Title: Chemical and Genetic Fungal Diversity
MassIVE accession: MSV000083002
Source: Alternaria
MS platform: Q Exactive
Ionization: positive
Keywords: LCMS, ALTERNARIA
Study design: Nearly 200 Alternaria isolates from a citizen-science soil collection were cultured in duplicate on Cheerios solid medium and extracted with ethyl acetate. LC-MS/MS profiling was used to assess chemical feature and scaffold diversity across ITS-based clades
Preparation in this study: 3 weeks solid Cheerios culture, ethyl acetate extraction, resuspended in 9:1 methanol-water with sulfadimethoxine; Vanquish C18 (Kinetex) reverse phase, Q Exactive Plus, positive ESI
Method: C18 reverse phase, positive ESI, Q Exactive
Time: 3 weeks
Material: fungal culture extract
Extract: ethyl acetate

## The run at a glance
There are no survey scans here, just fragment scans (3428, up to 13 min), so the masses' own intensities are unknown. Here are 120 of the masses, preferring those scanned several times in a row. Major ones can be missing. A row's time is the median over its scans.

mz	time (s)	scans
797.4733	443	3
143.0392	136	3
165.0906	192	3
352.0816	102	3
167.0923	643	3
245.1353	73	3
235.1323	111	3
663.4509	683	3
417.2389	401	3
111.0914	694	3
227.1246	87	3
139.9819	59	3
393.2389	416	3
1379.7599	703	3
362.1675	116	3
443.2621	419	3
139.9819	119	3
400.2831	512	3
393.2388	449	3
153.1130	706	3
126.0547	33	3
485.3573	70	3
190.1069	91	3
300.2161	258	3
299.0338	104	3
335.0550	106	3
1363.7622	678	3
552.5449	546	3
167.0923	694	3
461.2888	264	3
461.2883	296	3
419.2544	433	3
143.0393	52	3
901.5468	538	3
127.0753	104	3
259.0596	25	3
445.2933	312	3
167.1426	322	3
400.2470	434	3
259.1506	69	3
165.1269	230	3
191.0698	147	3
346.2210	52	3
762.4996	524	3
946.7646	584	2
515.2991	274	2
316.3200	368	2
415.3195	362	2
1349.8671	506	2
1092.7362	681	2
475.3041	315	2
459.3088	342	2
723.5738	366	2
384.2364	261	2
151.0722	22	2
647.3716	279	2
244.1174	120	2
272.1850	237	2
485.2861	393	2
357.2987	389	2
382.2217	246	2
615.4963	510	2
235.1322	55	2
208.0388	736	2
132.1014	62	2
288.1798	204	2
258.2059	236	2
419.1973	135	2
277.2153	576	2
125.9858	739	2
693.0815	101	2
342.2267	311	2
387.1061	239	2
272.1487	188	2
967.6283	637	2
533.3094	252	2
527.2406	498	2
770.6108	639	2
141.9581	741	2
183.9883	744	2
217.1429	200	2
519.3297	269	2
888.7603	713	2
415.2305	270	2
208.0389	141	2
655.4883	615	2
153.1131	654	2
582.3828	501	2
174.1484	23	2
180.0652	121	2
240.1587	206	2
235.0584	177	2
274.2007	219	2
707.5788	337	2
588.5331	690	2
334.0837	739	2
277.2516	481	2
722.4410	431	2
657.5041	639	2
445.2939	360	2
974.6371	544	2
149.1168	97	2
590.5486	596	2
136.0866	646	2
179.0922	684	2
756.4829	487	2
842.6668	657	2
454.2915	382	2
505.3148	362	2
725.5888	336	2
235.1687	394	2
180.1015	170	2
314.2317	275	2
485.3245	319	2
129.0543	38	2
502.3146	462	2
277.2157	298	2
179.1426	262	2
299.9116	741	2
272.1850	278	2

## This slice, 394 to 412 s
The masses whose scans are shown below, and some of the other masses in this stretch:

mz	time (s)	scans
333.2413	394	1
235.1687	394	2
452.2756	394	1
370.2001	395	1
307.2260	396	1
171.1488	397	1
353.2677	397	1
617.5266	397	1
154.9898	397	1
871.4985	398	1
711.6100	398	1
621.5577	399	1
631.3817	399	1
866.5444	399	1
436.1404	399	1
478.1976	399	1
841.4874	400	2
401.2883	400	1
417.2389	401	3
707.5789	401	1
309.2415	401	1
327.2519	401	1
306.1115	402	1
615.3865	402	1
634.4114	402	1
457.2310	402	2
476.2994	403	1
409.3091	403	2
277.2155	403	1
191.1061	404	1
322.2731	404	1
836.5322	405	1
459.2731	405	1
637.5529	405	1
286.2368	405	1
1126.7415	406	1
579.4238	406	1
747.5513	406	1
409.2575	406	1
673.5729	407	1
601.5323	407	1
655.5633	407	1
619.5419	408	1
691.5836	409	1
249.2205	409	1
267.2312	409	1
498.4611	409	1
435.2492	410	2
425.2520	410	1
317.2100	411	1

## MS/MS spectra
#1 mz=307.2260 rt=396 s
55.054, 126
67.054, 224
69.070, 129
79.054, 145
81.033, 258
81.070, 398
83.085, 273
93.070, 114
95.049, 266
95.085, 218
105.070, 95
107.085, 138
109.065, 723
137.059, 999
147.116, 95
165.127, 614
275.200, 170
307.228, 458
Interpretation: Ion formula C19H31O3+; adduct and structure open.
Annotated peaks: 307.228 = precursor; 275.200 = C18H27O2+ (loss of CH4O); 165.127 = C11H17O+; 147.116 = C11H15+; 137.059 = C8H9O2+; 109.065 = C7H9O+; 107.085 = C8H11+; 105.070 = C8H9+; 95.085 = C7H11+; 95.049 = C6H7O+; 93.070 = C7H9+; 83.085 = C6H11+; 81.070 = C6H9+; 81.033 = C5H5O+; 79.054 = C6H7+; 69.070 = C5H9+; 67.054 = C5H7+; 55.054 = C4H7+

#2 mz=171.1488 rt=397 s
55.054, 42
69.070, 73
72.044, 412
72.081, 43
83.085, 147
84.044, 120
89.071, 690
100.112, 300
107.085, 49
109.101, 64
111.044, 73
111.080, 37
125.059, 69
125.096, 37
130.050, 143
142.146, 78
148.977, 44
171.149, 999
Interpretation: Ion C9H19N2O+, likely [M+H]+ of C9H18N2O; structure open.
Annotated peaks: 171.149 = precursor; 125.096 = C8H13O+ (loss of CH6N2); 111.080 = C7H11O+ (loss of C2H8N2); 109.101 = C8H13+ (loss of CH6N2O); 107.085 = C8H11+; 100.112 = C6H14N+ (loss of C3H5NO); 89.071 = C3H9N2O+ (loss of C6H10); 84.044 = C4H6NO+ (loss of C5H13N); 83.085 = C6H11+ (loss of C3H8N2O); 72.081 = C4H10N+ (loss of C5H9NO); 72.044 = C3H6NO+ (loss of C6H13N); 69.070 = C5H9+; 55.054 = C4H7+

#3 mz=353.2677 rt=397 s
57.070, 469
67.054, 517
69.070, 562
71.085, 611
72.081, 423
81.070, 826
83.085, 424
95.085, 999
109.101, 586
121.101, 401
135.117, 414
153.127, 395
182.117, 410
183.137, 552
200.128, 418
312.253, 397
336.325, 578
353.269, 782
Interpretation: Ion formula C21H37O4+; adduct and structure open.
Annotated peaks: 353.269 = precursor; 183.137 = C11H19O2+; 153.127 = C10H17O+; 135.117 = C10H15+; 109.101 = C8H13+; 95.085 = C7H11+; 83.085 = C6H11+; 81.070 = C6H9+; 71.085 = C5H11+; 69.070 = C5H9+; 67.054 = C5H7+; 57.070 = C4H9+

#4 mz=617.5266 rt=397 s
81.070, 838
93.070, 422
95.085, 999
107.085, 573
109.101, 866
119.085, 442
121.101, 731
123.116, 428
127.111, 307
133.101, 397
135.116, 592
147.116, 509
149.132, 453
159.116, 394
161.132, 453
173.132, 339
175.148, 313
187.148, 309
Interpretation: Precursor ion composition C43H69O2+; no structure assigned.
Annotated peaks: 187.148 = C14H19+; 175.148 = C13H19+; 173.132 = C13H17+; 161.132 = C12H17+; 159.116 = C12H15+; 149.132 = C11H17+; 147.116 = C11H15+; 135.116 = C10H15+; 133.101 = C10H13+; 127.111 = C8H15O+; 119.085 = C9H11+; 109.101 = C8H13+; 107.085 = C8H11+; 95.085 = C7H11+; 93.070 = C7H9+; 81.070 = C6H9+

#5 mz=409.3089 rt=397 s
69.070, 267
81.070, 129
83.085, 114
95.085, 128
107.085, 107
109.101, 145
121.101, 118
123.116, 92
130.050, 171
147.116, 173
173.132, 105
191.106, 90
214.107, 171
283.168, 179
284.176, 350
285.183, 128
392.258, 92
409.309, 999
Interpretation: Ion formula C28H41O2+; adduct and structure open. This ion alone may not settle the call.
Annotated peaks: 409.309 = precursor; 285.183 = C19H25O2+; 284.176 = C19H24O2+•; 283.168 = C19H23O2+; 191.106 = C12H15O2+; 173.132 = C13H17+; 147.116 = C11H15+; 109.101 = C8H13+; 107.085 = C8H11+; 95.085 = C7H11+; 83.085 = C6H11+; 81.070 = C6H9+; 69.070 = C5H9+

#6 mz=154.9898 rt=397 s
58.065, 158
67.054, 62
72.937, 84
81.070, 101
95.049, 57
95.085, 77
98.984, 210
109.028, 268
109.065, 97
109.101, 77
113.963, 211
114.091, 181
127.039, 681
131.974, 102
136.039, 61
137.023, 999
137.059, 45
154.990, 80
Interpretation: Probably not a sample metabolite as such: iron adduct ion, FeC4H7N2O+. A better scan would help confirm this.

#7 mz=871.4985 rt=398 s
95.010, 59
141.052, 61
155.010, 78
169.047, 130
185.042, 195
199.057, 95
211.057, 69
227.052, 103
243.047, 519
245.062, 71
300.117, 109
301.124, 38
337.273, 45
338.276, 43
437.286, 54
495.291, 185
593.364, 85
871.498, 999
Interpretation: Ion formula probably C43H76NaO16+.
Annotated peaks: 871.498 = precursor; 593.364 = C31H54NaO9+; 495.291 = C25H44NaO8+; 437.286 = C23H42NaO6+; 337.273 = C21H37O3+; 301.124 = C12H22NaO7+; 245.062 = C8H14NaO7+; 243.047 = C8H12NaO7+; 227.052 = C8H12NaO6+; 211.057 = C8H12NaO5+; 199.057 = C7H12NaO5+; 185.042 = C6H10NaO5+; 169.047 = C6H10NaO4+; 141.052 = C5H10NaO3+; 95.010 = C3H4NaO2+
Chance of each structure for C43H76O16 [M+Na]+: 11% CCC(C)CC(C)CC(C)C(OC1OC(COC(C)=O)C(O)C(O)C1O)C(C)C=C(C)C(O)C(C)C=C(C)C(O)C(C)C=C(C)C(=O)OCC(O)C(O)C(O)C(O)CO; 7% CCC(C)CC(C)CC(C)C(OC1OC(COC(C)=O)C(O)C(O)C1O)C(C)C=C(C)C(O)C(C)C=C(C)C(O)C(C)C=C(C)C(=O)OC(C(O)CO)C(O)C(O)CO; 82% something else

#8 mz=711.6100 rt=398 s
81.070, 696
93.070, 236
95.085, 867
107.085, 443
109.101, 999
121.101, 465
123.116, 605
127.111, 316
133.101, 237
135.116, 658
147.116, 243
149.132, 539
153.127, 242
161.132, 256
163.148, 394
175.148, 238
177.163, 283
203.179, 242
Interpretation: Ranked ion formulas (unconfirmed): C43H83O7+, score 0.80. Top candidate: [M+H]+ of C43H82O7. Under C43H83O7+: fragments: 203.179 C15H23+, 177.163 C13H21+, 175.148 C13H19+, 163.148 C12H19+, 161.132 C12H17+, 153.127 C10H17O+, 149.132 C11H17+, 147.116 C11H15+, 135.116 C10H15+, 133.101 C10H13+, 127.111 C8H15O+, 109.101 C8H13+, 107.085 C8H11+, 95.085 C7H11+, 93.070 C7H9+, 81.070 C6H9+. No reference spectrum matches.

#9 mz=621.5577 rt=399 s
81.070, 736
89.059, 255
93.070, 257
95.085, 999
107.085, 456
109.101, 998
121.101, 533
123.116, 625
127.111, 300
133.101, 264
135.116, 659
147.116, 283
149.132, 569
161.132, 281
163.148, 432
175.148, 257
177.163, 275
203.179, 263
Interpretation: Fragments with one fitting formula: 163.148 C12H19+, 161.132 C12H17+, 149.132 C11H17+, 147.116 C11H15+, 135.116 C10H15+, 133.101 C10H13+, 127.111 C8H15O+, 109.101 C8H13+, 107.085 C8H11+, 95.085 C7H11+, 93.070 C7H9+, 89.059 C4H9O2+, 81.070 C6H9+. Formula: undetermined. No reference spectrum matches.

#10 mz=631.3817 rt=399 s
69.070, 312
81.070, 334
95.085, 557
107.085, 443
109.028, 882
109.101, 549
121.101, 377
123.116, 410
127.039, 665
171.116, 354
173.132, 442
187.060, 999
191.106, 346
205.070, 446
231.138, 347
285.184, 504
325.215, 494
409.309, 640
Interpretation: Ion formula C36H55O9+; adduct and structure open. Likely class: Steroids and steroid derivatives.
Annotated peaks: 409.309 = C28H41O2+; 325.215 = C22H29O2+; 285.184 = C19H25O2+; 231.138 = C15H19O2+; 205.070 = C8H13O6+; 191.106 = C12H15O2+; 187.060 = C8H11O5+; 173.132 = C13H17+; 171.116 = C13H15+; 127.039 = C6H7O3+; 109.101 = C8H13+; 109.028 = C6H5O2+; 107.085 = C8H11+; 95.085 = C7H11+; 81.070 = C6H9+; 69.070 = C5H9+

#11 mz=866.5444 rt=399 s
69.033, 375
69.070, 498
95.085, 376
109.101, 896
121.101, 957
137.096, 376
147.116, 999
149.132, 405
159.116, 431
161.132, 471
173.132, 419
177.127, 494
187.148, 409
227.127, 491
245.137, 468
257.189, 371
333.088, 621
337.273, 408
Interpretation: Ion formula probably C43H80NO16+.
Annotated peaks: 337.273 = C21H37O3+; 257.189 = C18H25O+; 245.137 = C12H21O5+; 227.127 = C12H19O4+; 187.148 = C14H19+; 177.127 = C12H17O+; 173.132 = C13H17+; 161.132 = C12H17+; 159.116 = C12H15+; 149.132 = C11H17+; 147.116 = C11H15+; 137.096 = C9H13O+; 109.101 = C8H13+; 95.085 = C7H11+; 69.070 = C5H9+; 69.033 = C4H5O+
Chance of each structure for C43H76O16 [M+NH4]+: 7% CCC(C)CC(C)CC(C)C(OC1OC(COC(C)=O)C(O)C(O)C1O)C(C)C=C(C)C(O)C(C)C=C(C)C(O)C(C)C=C(C)C(=O)OCC(O)C(O)C(O)C(O)CO; 3% CCC(C)CC(C)CC(C)C(OC1OC(COC(C)=O)C(O)C(O)C1O)C(C)C=C(C)CC(C)(O)C=C(C)C(O)C(C)C=C(C)C(=O)OCC(O)C(O)C(O)C(O)CO; 90% something else

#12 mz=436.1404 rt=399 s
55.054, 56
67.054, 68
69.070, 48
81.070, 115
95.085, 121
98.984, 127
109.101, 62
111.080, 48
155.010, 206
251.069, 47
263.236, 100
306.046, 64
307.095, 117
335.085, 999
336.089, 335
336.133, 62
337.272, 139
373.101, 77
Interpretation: Fragments with one fitting formula: 109.101 C8H13+, 95.085 C7H11+, 81.070 C6H9+, 67.054 C5H7+, 55.054 C4H7+. Formula: undetermined. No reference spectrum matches.

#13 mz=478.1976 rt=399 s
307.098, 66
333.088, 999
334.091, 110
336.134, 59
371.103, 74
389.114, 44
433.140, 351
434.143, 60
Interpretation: Neutral losses: C2H7N to 433.140. Ranked ion formulas (unconfirmed): C24H33NO7P+, score 0.53. Top candidate: [M+H]+ of C24H32NO7P. Under C24H33NO7P+: assigned ions: 433.140 C22H26O7P+, 389.114 C20H22O6P+, 336.134 C17H23NO4P+, 333.088 C17H18O5P+. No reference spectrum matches.

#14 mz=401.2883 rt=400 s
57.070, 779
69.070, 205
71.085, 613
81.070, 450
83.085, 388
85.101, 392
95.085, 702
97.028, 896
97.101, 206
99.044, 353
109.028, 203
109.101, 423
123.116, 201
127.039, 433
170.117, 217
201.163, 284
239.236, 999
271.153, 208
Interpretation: Ion formula C22H41O6+; adduct and structure open.
Annotated peaks: 271.153 = C14H23O5+; 239.236 = C16H31O+; 201.163 = C15H21+; 127.039 = C6H7O3+; 109.101 = C8H13+; 109.028 = C6H5O2+; 99.044 = C5H7O2+; 97.101 = C7H13+; 97.028 = C5H5O2+; 95.085 = C7H11+; 85.101 = C6H13+; 83.085 = C6H11+; 81.070 = C6H9+; 71.085 = C5H11+; 69.070 = C5H9+; 57.070 = C4H9+

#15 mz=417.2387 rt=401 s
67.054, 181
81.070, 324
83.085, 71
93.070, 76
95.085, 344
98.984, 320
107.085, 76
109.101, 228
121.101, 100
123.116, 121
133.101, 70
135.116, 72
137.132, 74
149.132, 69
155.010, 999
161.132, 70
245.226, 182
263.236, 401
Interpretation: Ion formula probably C21H38O6P+.
Annotated peaks: 263.236 = C18H31O+; 245.226 = C18H29+; 161.132 = C12H17+; 155.010 = C3H8O5P+; 149.132 = C11H17+; 137.132 = C10H17+; 135.116 = C10H15+; 133.101 = C10H13+; 109.101 = C8H13+; 107.085 = C8H11+; 98.984 = H4O4P+; 95.085 = C7H11+; 93.070 = C7H9+; 83.085 = C6H11+; 81.070 = C6H9+; 67.054 = C5H7+
Chance of each structure for C21H37O6P [M+H]+: 43% CPA(18:2(9Z,12Z)/0:0), CCCCCC=CCC=CCCCCCCCC(=O)OCC1COP(=O)(O)O1; 57% something else

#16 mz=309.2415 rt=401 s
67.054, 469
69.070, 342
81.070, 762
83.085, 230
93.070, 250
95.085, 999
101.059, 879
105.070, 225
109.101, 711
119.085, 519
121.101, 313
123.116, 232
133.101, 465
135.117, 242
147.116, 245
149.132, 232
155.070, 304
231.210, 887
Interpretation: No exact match. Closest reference: FA 18:2 ([M+H-H2O]+ 263.2369), shifted by +46.0055 (+CH2O2). (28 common, 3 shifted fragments) That gives C19H33O3+. The formula is firmer than the structure.
Annotated peaks: 155.070 = C8H11O3+; 149.132 = C11H17+; 147.116 = C11H15+; 135.117 = C10H15+; 133.101 = C10H13+; 119.085 = C9H11+; 109.101 = C8H13+; 105.070 = C8H9+; 101.059 = C5H9O2+; 95.085 = C7H11+; 93.070 = C7H9+; 83.085 = C6H11+; 81.070 = C6H9+; 69.070 = C5H9+; 67.054 = C5H7+

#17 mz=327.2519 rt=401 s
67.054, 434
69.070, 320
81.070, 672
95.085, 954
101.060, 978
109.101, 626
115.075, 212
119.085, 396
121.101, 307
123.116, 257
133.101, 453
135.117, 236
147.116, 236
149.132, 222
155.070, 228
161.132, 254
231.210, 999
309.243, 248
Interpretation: Ion C19H35O4+, likely [M+H]+ of C19H34O4; structure open. Likely class: Fatty Acyls.
Annotated peaks: 309.243 = C19H33O3+ (loss of H2O); 231.210 = C17H27+; 161.132 = C12H17+; 155.070 = C8H11O3+; 149.132 = C11H17+; 147.116 = C11H15+; 135.117 = C10H15+; 133.101 = C10H13+; 119.085 = C9H11+; 115.075 = C6H11O2+; 109.101 = C8H13+; 101.060 = C5H9O2+; 95.085 = C7H11+; 81.070 = C6H9+; 69.070 = C5H9+; 67.054 = C5H7+

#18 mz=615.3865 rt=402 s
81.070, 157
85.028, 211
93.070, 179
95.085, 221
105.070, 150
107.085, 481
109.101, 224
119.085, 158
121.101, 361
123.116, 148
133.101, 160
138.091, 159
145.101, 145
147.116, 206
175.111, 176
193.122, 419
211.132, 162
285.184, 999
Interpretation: Ion formula probably C36H55O8+.
Annotated peaks: 285.184 = C19H25O2+; 211.132 = C12H19O3+; 193.122 = C12H17O2+; 175.111 = C12H15O+; 147.116 = C11H15+; 145.101 = C11H13+; 133.101 = C10H13+; 119.085 = C9H11+; 109.101 = C8H13+; 107.085 = C8H11+; 105.070 = C8H9+; 95.085 = C7H11+; 93.070 = C7H9+; 85.028 = C4H5O2+; 81.070 = C6H9+

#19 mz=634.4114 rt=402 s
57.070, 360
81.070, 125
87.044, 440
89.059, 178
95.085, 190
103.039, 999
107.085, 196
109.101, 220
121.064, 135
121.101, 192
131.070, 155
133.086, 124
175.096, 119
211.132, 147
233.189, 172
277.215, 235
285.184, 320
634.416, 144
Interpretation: Ion C32H60NO11+, likely [M+NH4]+ of C32H56O11; structure open. A better scan would help confirm this.
Annotated peaks: 634.416 = precursor; 285.184 = C19H25O2+; 277.215 = C18H29O2+; 233.189 = C16H25O+; 211.132 = C12H19O3+; 175.096 = C8H15O4+; 133.086 = C6H13O3+; 131.070 = C6H11O3+; 121.064 = C8H9O+; 109.101 = C8H13+; 107.085 = C8H11+; 103.039 = C4H7O3+; 95.085 = C7H11+; 89.059 = C4H9O2+; 87.044 = C4H7O2+; 81.070 = C6H9+; 57.070 = C4H9+
Chance of each structure for C32H56O11 [M+NH4]+: 6% CC(C)(C)CC(C)(C)c1ccc(OCCOCCOCCOCCOCCOCCOCCOCCOCC(=O)O)cc1 (in silico); 4% CCCCCCCCc1ccccc1OCCOCCOCCOCCOCCOCCOCCOCCOCC(=O)O; 90% something else

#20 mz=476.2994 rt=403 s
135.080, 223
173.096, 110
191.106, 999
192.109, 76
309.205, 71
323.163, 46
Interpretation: [M+NH4]+ of C27H38O6, probably CCCCOCCOCC(O)COc1ccc(C(C)(C)c2ccc(OCC3CO3)cc2)cc1. Likely class: Benzene and substituted derivatives.
Annotated peaks: 309.205 = C18H29O4+; 191.106 = C12H15O2+; 173.096 = C12H13O+; 135.080 = C9H11O+
Chance of each structure for C27H38O6 [M+NH4]+: 78% CCCCOCCOCC(O)COc1ccc(C(C)(C)c2ccc(OCC3CO3)cc2)cc1; 22% something else

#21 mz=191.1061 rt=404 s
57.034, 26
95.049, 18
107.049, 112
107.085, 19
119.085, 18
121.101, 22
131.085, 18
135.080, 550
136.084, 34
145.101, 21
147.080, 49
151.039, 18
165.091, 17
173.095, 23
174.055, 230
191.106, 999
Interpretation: Ion formula C12H15O2+; adduct and structure open.
Annotated peaks: 191.106 = precursor; 173.095 = C12H13O+ (loss of H2O); 147.080 = C10H11O+ (loss of C2H4O); 135.080 = C9H11O+ (loss of C3H4O); 107.049 = C7H7O+ (loss of C5H8O); 57.034 = C3H5O+

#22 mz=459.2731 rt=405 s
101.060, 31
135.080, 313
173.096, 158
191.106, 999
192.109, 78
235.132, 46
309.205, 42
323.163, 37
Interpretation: Elutes with scan 20, and together they fit one molecule, C27H38O6, as [M+NH4]+ there and [M+H]+ here. [M+H]+ of C27H38O6, probably CCCCOCCOCC(O)COc1ccc(C(C)(C)c2ccc(OCC3CO3)cc2)cc1. Likely class: Benzene and substituted derivatives.
Annotated peaks: 309.205 = C18H29O4+; 235.132 = C14H19O3+; 191.106 = C12H15O2+; 173.096 = C12H13O+; 135.080 = C9H11O+
Chance of each structure for C27H38O6 [M+H]+: 71% CCCCOCCOCC(O)COc1ccc(C(C)(C)c2ccc(OCC3CO3)cc2)cc1; 29% something else

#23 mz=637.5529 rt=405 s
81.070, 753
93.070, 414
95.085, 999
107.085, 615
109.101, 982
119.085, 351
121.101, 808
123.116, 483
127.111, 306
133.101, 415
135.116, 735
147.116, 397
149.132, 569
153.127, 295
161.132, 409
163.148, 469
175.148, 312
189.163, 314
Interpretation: Level 4: C43H72O3 | [M+H]+.
Annotated peaks: 189.163 = C14H21+; 175.148 = C13H19+; 163.148 = C12H19+; 161.132 = C12H17+; 153.127 = C10H17O+; 149.132 = C11H17+; 147.116 = C11H15+; 135.116 = C10H15+; 133.101 = C10H13+; 127.111 = C8H15O+; 119.085 = C9H11+; 109.101 = C8H13+; 107.085 = C8H11+; 95.085 = C7H11+; 93.070 = C7H9+; 81.070 = C6H9+

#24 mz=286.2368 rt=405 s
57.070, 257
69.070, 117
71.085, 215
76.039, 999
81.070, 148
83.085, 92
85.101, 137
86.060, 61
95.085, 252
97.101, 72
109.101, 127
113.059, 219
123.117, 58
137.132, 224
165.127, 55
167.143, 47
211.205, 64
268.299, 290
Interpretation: Formula C16H31NO3, ion [M+H]+. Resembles Gly-C14:0 (C(C)CCCCCCCCCCCC(=O)NCC(=O)O) but not peak for peak; possibly an isomer. Chain, branch and double-bond positions are not determined. Class: Carboxylic acids and derivatives.
Annotated peaks: 137.132 = C10H17+; 109.101 = C8H13+; 97.101 = C7H13+; 95.085 = C7H11+; 85.101 = C6H13+; 83.085 = C6H11+; 81.070 = C6H9+; 76.039 = C2H6NO2+; 71.085 = C5H11+; 69.070 = C5H9+; 57.070 = C4H9+

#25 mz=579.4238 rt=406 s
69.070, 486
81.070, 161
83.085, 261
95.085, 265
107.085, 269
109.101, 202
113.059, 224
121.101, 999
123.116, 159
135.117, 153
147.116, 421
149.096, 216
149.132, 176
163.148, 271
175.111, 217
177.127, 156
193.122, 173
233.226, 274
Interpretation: Ion C34H59O7+, likely [M+H]+ of C34H58O7; structure open.
Annotated peaks: 233.226 = C17H29+; 193.122 = C12H17O2+; 177.127 = C12H17O+; 175.111 = C12H15O+; 163.148 = C12H19+; 149.132 = C11H17+; 149.096 = C10H13O+; 147.116 = C11H15+; 135.117 = C10H15+; 113.059 = C6H9O2+; 109.101 = C8H13+; 107.085 = C8H11+; 95.085 = C7H11+; 83.085 = C6H11+; 81.070 = C6H9+; 69.070 = C5H9+

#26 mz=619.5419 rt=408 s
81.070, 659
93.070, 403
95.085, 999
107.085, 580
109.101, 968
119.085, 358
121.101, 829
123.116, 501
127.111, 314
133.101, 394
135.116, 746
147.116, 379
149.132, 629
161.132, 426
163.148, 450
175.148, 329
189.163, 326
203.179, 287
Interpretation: Formula only (level 4): ion C43H71O2+; adduct uncertain.
Annotated peaks: 203.179 = C15H23+; 189.163 = C14H21+; 175.148 = C13H19+; 163.148 = C12H19+; 161.132 = C12H17+; 149.132 = C11H17+; 147.116 = C11H15+; 135.116 = C10H15+; 133.101 = C10H13+; 127.111 = C8H15O+; 119.085 = C9H11+; 109.101 = C8H13+; 107.085 = C8H11+; 95.085 = C7H11+; 93.070 = C7H9+; 81.070 = C6H9+

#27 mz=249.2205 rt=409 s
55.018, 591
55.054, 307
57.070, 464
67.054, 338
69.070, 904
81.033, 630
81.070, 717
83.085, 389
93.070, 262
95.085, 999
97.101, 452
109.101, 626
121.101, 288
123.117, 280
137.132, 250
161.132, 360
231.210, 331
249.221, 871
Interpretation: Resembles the [M+H-H2O]+ spectrum of FA 18:1 (m/z 265.2526); the precursor differs by -CH4. (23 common, 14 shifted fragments) That gives C17H29O+. The formula is firmer than the structure.
Annotated peaks: 249.221 = precursor; 231.210 = C17H27+ (loss of H2O); 161.132 = C12H17+ (loss of C5H12O); 137.132 = C10H17+; 109.101 = C8H13+; 97.101 = C7H13+; 95.085 = C7H11+; 93.070 = C7H9+; 83.085 = C6H11+; 81.070 = C6H9+; 81.033 = C5H5O+; 69.070 = C5H9+; 67.054 = C5H7+; 57.070 = C4H9+; 55.054 = C4H7+; 55.018 = C3H3O+

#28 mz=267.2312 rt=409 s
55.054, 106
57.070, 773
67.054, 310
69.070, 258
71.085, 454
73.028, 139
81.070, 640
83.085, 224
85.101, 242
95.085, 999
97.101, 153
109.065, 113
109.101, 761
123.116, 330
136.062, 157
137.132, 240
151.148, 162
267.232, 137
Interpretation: Ion formula C17H31O2+; adduct and structure open.
Annotated peaks: 267.232 = precursor; 151.148 = C11H19+; 137.132 = C10H17+; 109.101 = C8H13+; 109.065 = C7H9O+; 97.101 = C7H13+; 95.085 = C7H11+; 85.101 = C6H13+; 83.085 = C6H11+; 81.070 = C6H9+; 73.028 = C3H5O2+; 71.085 = C5H11+; 69.070 = C5H9+; 67.054 = C5H7+; 57.070 = C4H9+; 55.054 = C4H7+

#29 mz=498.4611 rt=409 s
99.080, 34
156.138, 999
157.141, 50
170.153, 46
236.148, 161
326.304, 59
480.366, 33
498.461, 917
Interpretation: Ion C29H60N3O3+, likely [M+H]+ of C29H59N3O3; structure open.
Annotated peaks: 498.461 = precursor; 326.304 = C20H40NO2+; 170.153 = C10H20NO+; 156.138 = C9H18NO+

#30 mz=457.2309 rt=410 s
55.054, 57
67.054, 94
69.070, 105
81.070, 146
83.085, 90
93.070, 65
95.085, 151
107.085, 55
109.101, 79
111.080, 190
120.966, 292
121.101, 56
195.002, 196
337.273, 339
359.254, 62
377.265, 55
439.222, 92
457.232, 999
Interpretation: Ion formula C21H39NaO7P+; adduct and structure open. Likely class: Glycerophospholipids.
Annotated peaks: 457.232 = precursor; 377.265 = C21H38NaO4+ (loss of HPO3); 359.254 = C21H36NaO3+ (loss of H3PO4); 195.002 = C3H9NaO6P+; 111.080 = C7H11O+; 109.101 = C8H13+; 107.085 = C8H11+; 95.085 = C7H11+; 93.070 = C7H9+; 83.085 = C6H11+; 81.070 = C6H9+; 69.070 = C5H9+; 67.054 = C5H7+; 55.054 = C4H7+

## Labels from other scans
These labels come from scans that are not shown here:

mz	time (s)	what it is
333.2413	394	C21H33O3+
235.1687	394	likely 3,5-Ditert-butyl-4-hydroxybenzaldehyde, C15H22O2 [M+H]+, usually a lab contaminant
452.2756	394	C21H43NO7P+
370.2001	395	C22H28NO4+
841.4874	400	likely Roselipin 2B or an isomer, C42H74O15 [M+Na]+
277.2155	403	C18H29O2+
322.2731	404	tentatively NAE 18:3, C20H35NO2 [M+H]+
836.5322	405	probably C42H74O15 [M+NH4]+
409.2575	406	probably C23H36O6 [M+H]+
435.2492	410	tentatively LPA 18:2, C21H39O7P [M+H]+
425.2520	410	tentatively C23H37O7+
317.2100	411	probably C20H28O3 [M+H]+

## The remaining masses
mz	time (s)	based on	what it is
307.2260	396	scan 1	C19H31O3+
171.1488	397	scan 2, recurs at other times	probably C9H18N2O [M+H]+ (perhaps background, or a peak's tail)
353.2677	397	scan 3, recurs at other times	C21H37O4+ (perhaps background, or a peak's tail)
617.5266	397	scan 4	C43H69O2+
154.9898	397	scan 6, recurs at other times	probably an iron adduct ion (perhaps background, or a peak's tail)
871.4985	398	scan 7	tentatively C43H76NaO16+
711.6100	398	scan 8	unlabelled
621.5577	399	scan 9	unlabelled
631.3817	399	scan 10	C36H55O9+
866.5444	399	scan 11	tentatively C43H80NO16+
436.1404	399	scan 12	unlabelled
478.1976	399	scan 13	unlabelled
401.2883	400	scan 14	C22H41O6+
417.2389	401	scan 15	tentatively C21H38O6P+
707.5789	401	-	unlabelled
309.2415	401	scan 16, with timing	probably [M+H-H2O]+ of the molecule that gives 327.2519 (C19H34O4)
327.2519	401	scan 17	probably C19H34O4 [M+H]+
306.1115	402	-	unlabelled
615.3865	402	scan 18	tentatively C36H55O8+
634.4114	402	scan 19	probably C32H56O11 [M+NH4]+
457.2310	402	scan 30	C21H39NaO7P+
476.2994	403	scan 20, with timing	probably [M+NH4]+ of the molecule that gives 459.2731 (C27H38O6), usually a lab contaminant
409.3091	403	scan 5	probably C28H41O2+
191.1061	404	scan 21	C12H15O2+
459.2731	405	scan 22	likely CCCCOCCOCC(O)COc1ccc(C(C)(C)c2ccc(OCC3CO3)cc2)cc1, C27H38O6 [M+H]+, usually a lab contaminant
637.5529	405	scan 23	probably C43H72O3 [M+H]+
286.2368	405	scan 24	tentatively Gly-C14:0 or an isomer, C16H31NO3 [M+H]+
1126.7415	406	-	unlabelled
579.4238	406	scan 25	probably C34H58O7 [M+H]+
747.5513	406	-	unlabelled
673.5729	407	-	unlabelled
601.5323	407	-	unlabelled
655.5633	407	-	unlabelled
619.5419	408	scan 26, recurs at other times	C43H71O2+ (perhaps background, or a peak's tail)
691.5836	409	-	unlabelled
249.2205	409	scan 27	C17H29O+
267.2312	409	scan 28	C17H31O2+
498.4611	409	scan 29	probably C29H59N3O3 [M+H]+

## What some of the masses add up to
- At 401 s, 2 masses probably come from one molecule, C19H34O4: 327.2519 [M+H]+ and 309.2415 [M+H-H2O]+.
- At 405 s, 2 masses probably come from one molecule, likely CCCCOCCOCC(O)COc1ccc(C(C)(C)c2ccc(OCC3CO3)cc2)cc1 (C27H38O6), usually a lab contaminant: 459.2731 [M+H]+ and 476.2994 [M+NH4]+.